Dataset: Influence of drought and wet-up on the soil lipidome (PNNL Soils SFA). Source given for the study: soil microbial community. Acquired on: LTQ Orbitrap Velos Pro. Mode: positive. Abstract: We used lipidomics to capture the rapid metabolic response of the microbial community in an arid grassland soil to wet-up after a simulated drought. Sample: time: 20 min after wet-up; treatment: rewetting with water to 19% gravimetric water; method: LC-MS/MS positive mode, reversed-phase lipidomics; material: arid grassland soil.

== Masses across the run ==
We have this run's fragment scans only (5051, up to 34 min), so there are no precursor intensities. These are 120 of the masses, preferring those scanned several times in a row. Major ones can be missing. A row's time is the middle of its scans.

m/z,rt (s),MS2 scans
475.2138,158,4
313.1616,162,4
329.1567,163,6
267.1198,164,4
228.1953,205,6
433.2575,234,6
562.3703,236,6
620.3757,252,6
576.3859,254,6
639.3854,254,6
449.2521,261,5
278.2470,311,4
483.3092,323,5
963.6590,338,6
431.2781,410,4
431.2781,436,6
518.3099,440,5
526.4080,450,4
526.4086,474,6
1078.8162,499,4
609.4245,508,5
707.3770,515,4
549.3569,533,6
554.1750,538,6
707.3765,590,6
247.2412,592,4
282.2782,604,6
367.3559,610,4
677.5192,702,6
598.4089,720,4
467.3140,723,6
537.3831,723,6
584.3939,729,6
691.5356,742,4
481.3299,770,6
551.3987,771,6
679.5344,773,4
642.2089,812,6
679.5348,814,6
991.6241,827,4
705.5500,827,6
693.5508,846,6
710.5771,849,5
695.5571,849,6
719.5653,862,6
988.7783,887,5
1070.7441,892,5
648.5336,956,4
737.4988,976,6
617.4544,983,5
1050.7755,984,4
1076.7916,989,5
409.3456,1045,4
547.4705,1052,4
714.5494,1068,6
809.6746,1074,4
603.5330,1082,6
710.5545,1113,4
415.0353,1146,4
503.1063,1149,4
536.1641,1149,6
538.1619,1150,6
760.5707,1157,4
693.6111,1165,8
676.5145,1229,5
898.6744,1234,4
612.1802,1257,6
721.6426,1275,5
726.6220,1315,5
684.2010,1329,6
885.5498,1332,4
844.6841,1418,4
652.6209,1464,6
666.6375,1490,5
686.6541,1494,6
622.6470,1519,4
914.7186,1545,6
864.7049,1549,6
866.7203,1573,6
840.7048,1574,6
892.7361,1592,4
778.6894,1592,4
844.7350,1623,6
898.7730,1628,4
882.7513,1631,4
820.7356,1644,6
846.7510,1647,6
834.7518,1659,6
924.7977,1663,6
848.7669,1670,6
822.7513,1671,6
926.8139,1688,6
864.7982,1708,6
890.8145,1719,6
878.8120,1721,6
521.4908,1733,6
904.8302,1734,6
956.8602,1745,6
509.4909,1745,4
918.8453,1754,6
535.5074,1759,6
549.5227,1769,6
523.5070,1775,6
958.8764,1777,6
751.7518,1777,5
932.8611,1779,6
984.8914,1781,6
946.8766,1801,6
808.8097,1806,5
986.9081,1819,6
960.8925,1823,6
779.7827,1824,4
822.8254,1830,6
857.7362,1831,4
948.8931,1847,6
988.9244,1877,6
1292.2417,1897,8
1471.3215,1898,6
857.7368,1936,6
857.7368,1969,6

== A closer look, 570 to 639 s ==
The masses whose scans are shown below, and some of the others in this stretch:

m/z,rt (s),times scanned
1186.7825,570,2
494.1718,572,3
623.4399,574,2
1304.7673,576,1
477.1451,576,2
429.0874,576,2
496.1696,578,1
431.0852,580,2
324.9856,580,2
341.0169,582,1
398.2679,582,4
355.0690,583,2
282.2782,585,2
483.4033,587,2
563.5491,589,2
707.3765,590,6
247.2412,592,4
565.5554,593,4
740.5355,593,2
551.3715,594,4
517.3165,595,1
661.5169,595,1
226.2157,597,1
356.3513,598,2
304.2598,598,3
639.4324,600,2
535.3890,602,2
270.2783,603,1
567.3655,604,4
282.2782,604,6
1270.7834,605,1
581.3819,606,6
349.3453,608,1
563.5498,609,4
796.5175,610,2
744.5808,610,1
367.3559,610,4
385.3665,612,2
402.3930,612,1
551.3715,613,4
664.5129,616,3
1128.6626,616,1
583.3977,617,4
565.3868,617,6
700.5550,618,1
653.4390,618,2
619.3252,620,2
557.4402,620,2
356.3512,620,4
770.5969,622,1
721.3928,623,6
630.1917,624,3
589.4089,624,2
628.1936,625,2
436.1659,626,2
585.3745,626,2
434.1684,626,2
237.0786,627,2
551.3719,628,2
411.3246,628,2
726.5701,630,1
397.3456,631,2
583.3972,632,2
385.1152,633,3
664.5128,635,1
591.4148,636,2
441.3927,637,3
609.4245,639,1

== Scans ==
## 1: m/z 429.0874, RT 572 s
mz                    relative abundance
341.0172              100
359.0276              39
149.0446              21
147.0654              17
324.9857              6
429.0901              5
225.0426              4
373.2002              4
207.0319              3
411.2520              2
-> Reads as siloxane background ion.

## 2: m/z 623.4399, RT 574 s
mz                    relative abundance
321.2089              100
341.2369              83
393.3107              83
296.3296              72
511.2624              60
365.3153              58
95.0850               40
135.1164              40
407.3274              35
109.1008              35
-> Best ion formula, uncertain: C38H59N2O5+. A better scan would help confirm this.
Peaks:
95.0850 C7H11+
109.1008 C8H13+
135.1164 C10H15+
296.3296 C20H42N+
321.2089 C22H27NO+•
365.3153 C22H41N2O2+
393.3107 C23H41N2O3+

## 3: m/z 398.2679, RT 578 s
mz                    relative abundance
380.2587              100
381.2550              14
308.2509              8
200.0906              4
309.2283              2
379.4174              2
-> Best ion formula, uncertain: C25H36NO3+.
Peaks:
380.2587 C25H34NO2+ loss of H2O
Chance of each structure for C25H35NO3 [M+H]+:
CC(C)CCOc1ccc2cccc(C(O)C3CC4CCN3CC4CCO)c2c1 (in silico), p=0.06
CCC1CN2CCC1CC2C(O)c1cccc2ccc(OCCC(C)CO)cc12 (in silico), p=0.03
CCC1CN2CCC1CC2C(O)c1cccc2ccc(OCCC(C)(C)O)cc12 (in silico), p=0.03
other, p=0.88

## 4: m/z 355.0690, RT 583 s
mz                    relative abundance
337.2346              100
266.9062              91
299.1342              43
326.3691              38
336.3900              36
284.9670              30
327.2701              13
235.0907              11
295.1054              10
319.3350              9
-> Reads as siloxane background ion. A better scan would help confirm this.

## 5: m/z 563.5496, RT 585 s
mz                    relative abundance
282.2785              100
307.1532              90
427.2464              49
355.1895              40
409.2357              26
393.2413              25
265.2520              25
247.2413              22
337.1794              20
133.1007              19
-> Composition C36H71N2O2+; not identified further. A better scan would help confirm this. Some main peaks are unassigned, so the spectrum may be mixed.

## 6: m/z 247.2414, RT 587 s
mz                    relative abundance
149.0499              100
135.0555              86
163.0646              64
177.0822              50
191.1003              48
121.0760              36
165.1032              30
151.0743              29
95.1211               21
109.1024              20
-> Composition C18H31+; not identified further. A better scan would help confirm this. Some main peaks are unassigned, so the spectrum may be mixed.

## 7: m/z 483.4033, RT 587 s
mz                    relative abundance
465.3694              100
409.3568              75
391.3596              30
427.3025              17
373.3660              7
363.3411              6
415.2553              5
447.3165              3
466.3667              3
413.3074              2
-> Best ion formula, uncertain: C29H55O5+. A better scan would help confirm this. Some main peaks are unassigned, so the spectrum may be mixed.

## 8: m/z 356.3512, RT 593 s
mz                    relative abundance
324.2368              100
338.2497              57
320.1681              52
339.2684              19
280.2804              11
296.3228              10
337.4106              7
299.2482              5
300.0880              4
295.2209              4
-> Best ion formula, uncertain: C22H46NO2+.

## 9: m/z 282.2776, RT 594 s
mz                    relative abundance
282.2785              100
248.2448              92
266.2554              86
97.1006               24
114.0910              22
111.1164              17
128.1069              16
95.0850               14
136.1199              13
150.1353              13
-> Composition C18H36NO+; not identified further.

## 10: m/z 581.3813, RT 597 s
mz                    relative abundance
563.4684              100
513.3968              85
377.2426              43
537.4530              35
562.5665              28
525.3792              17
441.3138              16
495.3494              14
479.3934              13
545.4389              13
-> Best ion formula, uncertain: C36H53O6+. A better scan would help confirm this. Some main peaks are unassigned, so the spectrum may be mixed.

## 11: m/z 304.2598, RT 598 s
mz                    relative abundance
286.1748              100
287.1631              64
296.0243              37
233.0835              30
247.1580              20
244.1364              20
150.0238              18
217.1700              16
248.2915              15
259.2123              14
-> Best ion formula, uncertain: C18H35NNaO+. Another ion of the same compound would help confirm this. Some main peaks are unassigned, so the spectrum may be mixed.

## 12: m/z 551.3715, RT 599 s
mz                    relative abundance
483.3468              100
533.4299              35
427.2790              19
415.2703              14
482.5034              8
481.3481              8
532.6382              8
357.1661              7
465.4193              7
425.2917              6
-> Best ion formula, uncertain: C35H51O5+. A better scan would help confirm this.
Peaks:
483.3468 C31H47O4+ loss of C4H4O

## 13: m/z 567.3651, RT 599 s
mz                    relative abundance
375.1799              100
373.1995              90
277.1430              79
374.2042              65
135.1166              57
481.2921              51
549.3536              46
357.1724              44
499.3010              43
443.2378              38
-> Best ion formula, uncertain: C35H51O6+.
Peaks:
135.1166 C10H15+
277.1430 C16H21O4+
373.1995 C22H29O5+
375.1799 C21H27O6+
481.2921 C30H41O5+ loss of C5H10O
549.3536 C35H49O5+ loss of H2O

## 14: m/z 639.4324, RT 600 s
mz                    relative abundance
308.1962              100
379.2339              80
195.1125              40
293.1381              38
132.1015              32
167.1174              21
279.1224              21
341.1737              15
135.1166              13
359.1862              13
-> Low-mass fragments fit 167.1174 C9H15N2O+, 135.1166 C10H15+, 132.1015 C6H14NO2+.

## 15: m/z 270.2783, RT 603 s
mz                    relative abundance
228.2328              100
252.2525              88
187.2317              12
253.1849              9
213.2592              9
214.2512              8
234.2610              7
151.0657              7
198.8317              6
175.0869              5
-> Best ion formula, uncertain: C17H36NO+.

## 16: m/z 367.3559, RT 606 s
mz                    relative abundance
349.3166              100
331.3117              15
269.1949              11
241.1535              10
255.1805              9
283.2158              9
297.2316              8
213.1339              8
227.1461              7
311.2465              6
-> Best ion formula, uncertain: C24H47O2+. Some main peaks are unassigned, so the spectrum may be mixed.

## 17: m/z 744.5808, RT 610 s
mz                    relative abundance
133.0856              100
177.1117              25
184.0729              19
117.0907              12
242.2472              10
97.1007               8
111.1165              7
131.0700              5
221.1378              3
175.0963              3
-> Best ion formula, uncertain: C38H82NO12+. This spectrum alone may not be enough to confirm it.
Peaks:
97.1007 C7H13+
111.1165 C8H15+
117.0907 C6H13O2+
131.0700 C6H11O3+
133.0856 C6H13O3+
177.1117 C8H17O4+
242.2472 C15H32NO+
Chance of each structure for C38H78O12 [M+NH4]+:
CCCCCCCCCCCCCCCCOCCOCCOCCOCCOCCOCCOCCOCCOCCOCCOCCO, p=0.23
other, p=0.77

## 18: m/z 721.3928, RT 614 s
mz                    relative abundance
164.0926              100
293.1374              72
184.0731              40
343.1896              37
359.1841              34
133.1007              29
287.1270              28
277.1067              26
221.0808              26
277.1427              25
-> Low-mass fragments fit 164.0926 C7H10N5+, 133.1007 C10H13+.

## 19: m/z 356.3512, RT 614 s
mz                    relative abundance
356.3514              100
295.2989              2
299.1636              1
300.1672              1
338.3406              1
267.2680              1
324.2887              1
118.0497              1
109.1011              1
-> Best ion formula, uncertain: C22H46NO2+.
Peaks:
109.1011 C8H13+
267.2680 C18H35O+ loss of C4H11NO
295.2989 C20H39O+ loss of C2H7NO
338.3406 C22H44NO+ loss of H2O
356.3514 C22H46NO2+ precursor
Chance of each structure for C22H45NO2 [M+H]+:
Arachidoyl Ethanolamide, CCCCCCCCCCCCCCCCCCCC(=O)NCCO, p=0.07
6-(hexadecylamino)hexanoic acid, CCCCCCCCCCCCCCCCNCCCCCC(=O)O, p=0.03
other, p=0.90

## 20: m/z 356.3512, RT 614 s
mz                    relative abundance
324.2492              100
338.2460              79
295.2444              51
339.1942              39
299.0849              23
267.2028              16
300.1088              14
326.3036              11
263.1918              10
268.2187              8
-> Best ion formula, uncertain: C22H46NO2+. Some main peaks are unassigned, so the spectrum may be mixed.

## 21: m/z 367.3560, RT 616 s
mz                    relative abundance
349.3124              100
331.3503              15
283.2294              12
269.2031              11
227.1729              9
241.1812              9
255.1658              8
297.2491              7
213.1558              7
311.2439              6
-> Best ion formula, uncertain: C24H47O2+. Some main peaks are unassigned, so the spectrum may be mixed.

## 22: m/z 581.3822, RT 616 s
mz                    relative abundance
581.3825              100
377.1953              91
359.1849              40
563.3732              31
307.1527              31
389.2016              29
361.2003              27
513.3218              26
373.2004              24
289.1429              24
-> Best ion formula, uncertain: C36H53O6+.
Peaks:
289.1429 C17H21O4+
307.1527 C17H23O5+
359.1849 C21H27O5+
361.2003 C21H29O5+
373.2004 C22H29O5+
377.1953 C21H29O6+
563.3732 C36H51O5+ loss of H2O
581.3825 C36H53O6+ precursor

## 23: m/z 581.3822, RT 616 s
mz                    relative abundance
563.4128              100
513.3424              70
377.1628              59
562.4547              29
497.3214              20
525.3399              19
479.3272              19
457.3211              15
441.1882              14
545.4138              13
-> Best ion formula, uncertain: C36H53O6+. A better scan would help confirm this. Some main peaks are unassigned, so the spectrum may be mixed.

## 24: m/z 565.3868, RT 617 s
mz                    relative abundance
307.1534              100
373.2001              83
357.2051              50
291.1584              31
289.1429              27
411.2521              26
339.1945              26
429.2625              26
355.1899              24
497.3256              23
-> Best ion formula, uncertain: C36H53O5+.
Peaks:
289.1429 C17H21O4+
291.1584 C17H23O4+
307.1534 C17H23O5+
339.1945 C22H27O3+
355.1899 C22H27O4+
357.2051 C22H29O4+
373.2001 C22H29O5+
411.2521 C26H35O4+
429.2625 C26H37O5+
497.3256 C31H45O5+ loss of C5H8

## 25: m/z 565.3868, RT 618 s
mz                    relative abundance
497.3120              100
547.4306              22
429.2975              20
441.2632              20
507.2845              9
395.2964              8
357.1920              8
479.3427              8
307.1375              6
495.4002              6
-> Best ion formula, uncertain: C36H53O5+. A better scan would help confirm this. Some main peaks are unassigned, so the spectrum may be mixed.

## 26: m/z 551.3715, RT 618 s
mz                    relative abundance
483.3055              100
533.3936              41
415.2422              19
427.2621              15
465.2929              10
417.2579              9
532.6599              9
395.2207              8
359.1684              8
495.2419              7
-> Best ion formula, uncertain: C35H51O5+. A better scan would help confirm this. Some main peaks are unassigned, so the spectrum may be mixed.

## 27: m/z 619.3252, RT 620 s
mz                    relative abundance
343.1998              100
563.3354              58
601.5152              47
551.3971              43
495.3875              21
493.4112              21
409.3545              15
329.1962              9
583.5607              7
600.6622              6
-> Best ion formula, uncertain: C38H43N4O4+.
Peaks:
329.1962 C18H25N4O2+
343.1998 C20H27N2O3+
563.3354 C36H43N4O2+ loss of C2O2

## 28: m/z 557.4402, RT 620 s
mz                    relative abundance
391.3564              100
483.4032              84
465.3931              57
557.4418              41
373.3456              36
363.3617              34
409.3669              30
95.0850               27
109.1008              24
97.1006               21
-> Best ion formula, uncertain: C32H61O7+.
Peaks:
95.0850 C7H11+
97.1006 C7H13+
109.1008 C8H13+
363.3617 C25H47O+
391.3564 C26H47O2+
409.3669 C26H49O3+
465.3931 C29H53O4+ loss of C3H8O3
483.4032 C29H55O5+ loss of C3H6O2
557.4418 C32H61O7+ precursor

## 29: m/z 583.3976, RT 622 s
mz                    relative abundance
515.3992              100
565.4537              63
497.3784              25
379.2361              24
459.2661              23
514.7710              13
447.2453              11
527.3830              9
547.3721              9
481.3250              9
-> Composition C36H55O6+; not identified further. A better scan would help confirm this. Some main peaks are unassigned, so the spectrum may be mixed.

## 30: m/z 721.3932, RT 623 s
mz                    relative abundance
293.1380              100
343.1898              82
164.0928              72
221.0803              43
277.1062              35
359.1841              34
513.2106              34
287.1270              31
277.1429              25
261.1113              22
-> Low-mass fragments fit 164.0928 C7H10N5+.

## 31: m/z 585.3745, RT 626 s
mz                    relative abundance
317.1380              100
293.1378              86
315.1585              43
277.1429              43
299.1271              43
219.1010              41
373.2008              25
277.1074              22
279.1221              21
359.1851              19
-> Best ion formula, uncertain: C35H53O7+.
Peaks:
219.1010 C13H15O3+
277.1429 C16H21O4+
279.1221 C15H19O5+
293.1378 C16H21O5+
299.1271 C18H19O4+
315.1585 C19H23O4+
317.1380 C18H21O5+
359.1851 C21H27O5+
373.2008 C22H29O5+

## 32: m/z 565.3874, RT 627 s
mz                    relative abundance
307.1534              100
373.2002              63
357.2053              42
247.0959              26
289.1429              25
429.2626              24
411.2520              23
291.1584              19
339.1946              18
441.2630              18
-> Ion C36H53O5+, likely [M+H]+ of C36H52O5; structure open.
Peaks:
247.0959 C14H15O4+
289.1429 C17H21O4+
291.1584 C17H23O4+
307.1534 C17H23O5+
339.1946 C22H27O3+
357.2053 C22H29O4+
373.2002 C22H29O5+
411.2520 C26H35O4+
429.2626 C26H37O5+
441.2630 C27H37O5+

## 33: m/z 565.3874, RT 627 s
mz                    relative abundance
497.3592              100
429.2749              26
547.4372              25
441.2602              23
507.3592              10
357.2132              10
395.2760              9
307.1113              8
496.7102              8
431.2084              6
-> Composition C36H53O5+; not identified further. Class: Prenol lipids. A better scan would help confirm this.
Peaks:
497.3592 C32H49O4+ loss of C4H4O

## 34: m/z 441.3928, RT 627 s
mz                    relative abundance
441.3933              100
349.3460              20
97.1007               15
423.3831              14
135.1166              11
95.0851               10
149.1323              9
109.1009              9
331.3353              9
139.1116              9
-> Tentatively the lipid MG 24:1 (C27H52O4, [M+H]+).
Peaks:
95.0851 C7H11+
97.1007 C7H13+
109.1009 C8H13+
135.1166 C10H15+
139.1116 C9H15O+
149.1323 C11H17+
331.3353 C24H43+
349.3460 C24H45O+ loss of C3H8O3
423.3831 C27H51O3+ loss of H2O
441.3933 C27H53O4+ precursor

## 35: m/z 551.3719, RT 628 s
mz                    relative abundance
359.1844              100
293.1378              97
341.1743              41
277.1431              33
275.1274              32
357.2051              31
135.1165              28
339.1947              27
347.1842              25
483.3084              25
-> Best ion formula, uncertain: C35H51O5+.
Peaks:
135.1165 C10H15+
275.1274 C16H19O4+
277.1431 C16H21O4+
293.1378 C16H21O5+
339.1947 C22H27O3+
341.1743 C21H25O4+
347.1842 C20H27O5+
357.2051 C22H29O4+
359.1844 C21H27O5+
483.3084 C30H43O5+ loss of C5H8

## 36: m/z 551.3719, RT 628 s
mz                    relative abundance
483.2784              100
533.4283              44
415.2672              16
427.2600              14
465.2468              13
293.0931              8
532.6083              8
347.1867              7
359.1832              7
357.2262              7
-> Best ion formula, uncertain: C35H51O5+. A better scan would help confirm this. Some main peaks are unassigned, so the spectrum may be mixed.

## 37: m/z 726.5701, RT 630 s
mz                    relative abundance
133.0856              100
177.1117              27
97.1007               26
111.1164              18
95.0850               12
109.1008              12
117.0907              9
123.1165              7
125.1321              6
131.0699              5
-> Ion C38H80NO11+, likely [M+NH4]+ of C38H76O11; structure open. Class: Organooxygen compounds.
Peaks:
95.0850 C7H11+
97.1007 C7H13+
109.1008 C8H13+
111.1164 C8H15+
117.0907 C6H13O2+
123.1165 C9H15+
125.1321 C9H17+
131.0699 C6H11O3+
Chance of each structure for C38H76O11 [M+NH4]+:
CCCCCCCCC=CCCCCCCCCOCCOCCOCCOCCOCCOCCOCCOCCOCCOCCO, p=0.47
CCCCCCCCC=CCCCCCCCCC(O)COCCOCCOCCOCCOCCOCCOCCOCCOCCO (in silico), p=0.03
other, p=0.50

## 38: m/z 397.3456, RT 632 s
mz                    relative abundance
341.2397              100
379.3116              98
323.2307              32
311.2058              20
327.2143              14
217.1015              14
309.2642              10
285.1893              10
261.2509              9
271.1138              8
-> Composition C28H45O+; not identified further. A better scan would help confirm this. Some main peaks are unassigned, so the spectrum may be mixed.

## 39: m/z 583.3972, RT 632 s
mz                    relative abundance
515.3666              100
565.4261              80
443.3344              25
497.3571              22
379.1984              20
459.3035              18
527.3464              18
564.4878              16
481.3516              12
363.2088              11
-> Composition C36H55O6+; not identified further. A better scan would help confirm this. Some main peaks are unassigned, so the spectrum may be mixed.

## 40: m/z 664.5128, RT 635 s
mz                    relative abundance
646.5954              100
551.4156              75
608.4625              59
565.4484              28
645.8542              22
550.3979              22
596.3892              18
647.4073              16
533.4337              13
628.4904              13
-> Best ion formula, uncertain: C39H70NO7+. A better scan would help confirm this.
Peaks:
533.4337 C37H57O2+
550.3979 C36H54O4+•
551.4156 C32H57NO6+•
565.4484 C37H59NO3+•
608.4625 C36H64O7+•
628.4904 C39H66NO5+ loss of 2 H2O

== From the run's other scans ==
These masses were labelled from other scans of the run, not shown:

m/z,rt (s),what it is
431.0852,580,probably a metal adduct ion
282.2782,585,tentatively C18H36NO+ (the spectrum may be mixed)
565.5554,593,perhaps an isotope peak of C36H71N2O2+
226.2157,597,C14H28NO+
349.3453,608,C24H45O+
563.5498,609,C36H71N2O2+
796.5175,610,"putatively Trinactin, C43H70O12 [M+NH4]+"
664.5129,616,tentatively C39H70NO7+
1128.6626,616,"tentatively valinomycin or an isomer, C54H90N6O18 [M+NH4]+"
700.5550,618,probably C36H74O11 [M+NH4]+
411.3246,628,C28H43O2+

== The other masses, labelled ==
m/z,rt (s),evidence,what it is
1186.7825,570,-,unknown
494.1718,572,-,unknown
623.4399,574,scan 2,tentatively C38H59N2O5+
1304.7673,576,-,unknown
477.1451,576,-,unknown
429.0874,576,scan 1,probably a siloxane background ion
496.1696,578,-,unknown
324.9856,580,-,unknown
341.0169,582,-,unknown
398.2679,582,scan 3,tentatively C25H36NO3+
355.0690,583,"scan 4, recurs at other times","probably a siloxane background ion (perhaps background, or a peak's tail)"
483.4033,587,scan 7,tentatively C29H55O5+ (the spectrum may be mixed)
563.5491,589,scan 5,probably C36H71N2O2+ (the spectrum may be mixed)
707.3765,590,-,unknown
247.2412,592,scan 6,probably C18H31+ (the spectrum may be mixed)
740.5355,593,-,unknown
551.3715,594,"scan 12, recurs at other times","tentatively C35H51O5+ (perhaps background, or a peak's tail)"
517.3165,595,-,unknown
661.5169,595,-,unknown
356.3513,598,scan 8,tentatively C22H46NO2+
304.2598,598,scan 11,tentatively C18H35NNaO+ (the spectrum may be mixed)
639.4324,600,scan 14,unknown
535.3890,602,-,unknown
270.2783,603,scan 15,tentatively C17H36NO+
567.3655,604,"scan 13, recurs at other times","tentatively C35H51O6+ (perhaps background, or a peak's tail)"
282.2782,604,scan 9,probably C18H36NO+
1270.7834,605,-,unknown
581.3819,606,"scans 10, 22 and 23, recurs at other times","tentatively C36H53O6+ (the spectrum may be mixed) (perhaps background, or a peak's tail)"
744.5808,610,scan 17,tentatively C38H82NO12+
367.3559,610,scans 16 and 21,tentatively C24H47O2+ (the spectrum may be mixed)
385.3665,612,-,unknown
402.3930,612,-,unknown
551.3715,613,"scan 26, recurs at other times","tentatively C35H51O5+ (the spectrum may be mixed) (perhaps background, or a peak's tail)"
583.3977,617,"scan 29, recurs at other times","probably C36H55O6+ (the spectrum may be mixed) (perhaps background, or a peak's tail)"
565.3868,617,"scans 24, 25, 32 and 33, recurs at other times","probably C36H52O5 [M+H]+ (perhaps background, or a peak's tail)"
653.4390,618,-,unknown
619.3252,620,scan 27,tentatively C38H43N4O4+
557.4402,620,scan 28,tentatively C32H61O7+
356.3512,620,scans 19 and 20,tentatively C22H46NO2+
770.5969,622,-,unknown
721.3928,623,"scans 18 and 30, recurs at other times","unknown (perhaps background, or a peak's tail)"
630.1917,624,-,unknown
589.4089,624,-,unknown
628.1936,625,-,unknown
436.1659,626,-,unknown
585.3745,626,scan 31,tentatively C35H53O7+
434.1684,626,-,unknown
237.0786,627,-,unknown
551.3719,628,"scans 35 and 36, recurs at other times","tentatively C35H51O5+ (perhaps background, or a peak's tail)"
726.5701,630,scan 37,probably C38H76O11 [M+NH4]+
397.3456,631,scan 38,probably C28H45O+ (the spectrum may be mixed)
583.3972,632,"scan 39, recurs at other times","probably C36H55O6+ (the spectrum may be mixed) (perhaps background, or a peak's tail)"
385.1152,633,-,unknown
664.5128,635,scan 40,tentatively C39H70NO7+
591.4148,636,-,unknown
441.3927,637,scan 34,"tentatively MG 24:1, C27H52O4 [M+H]+"
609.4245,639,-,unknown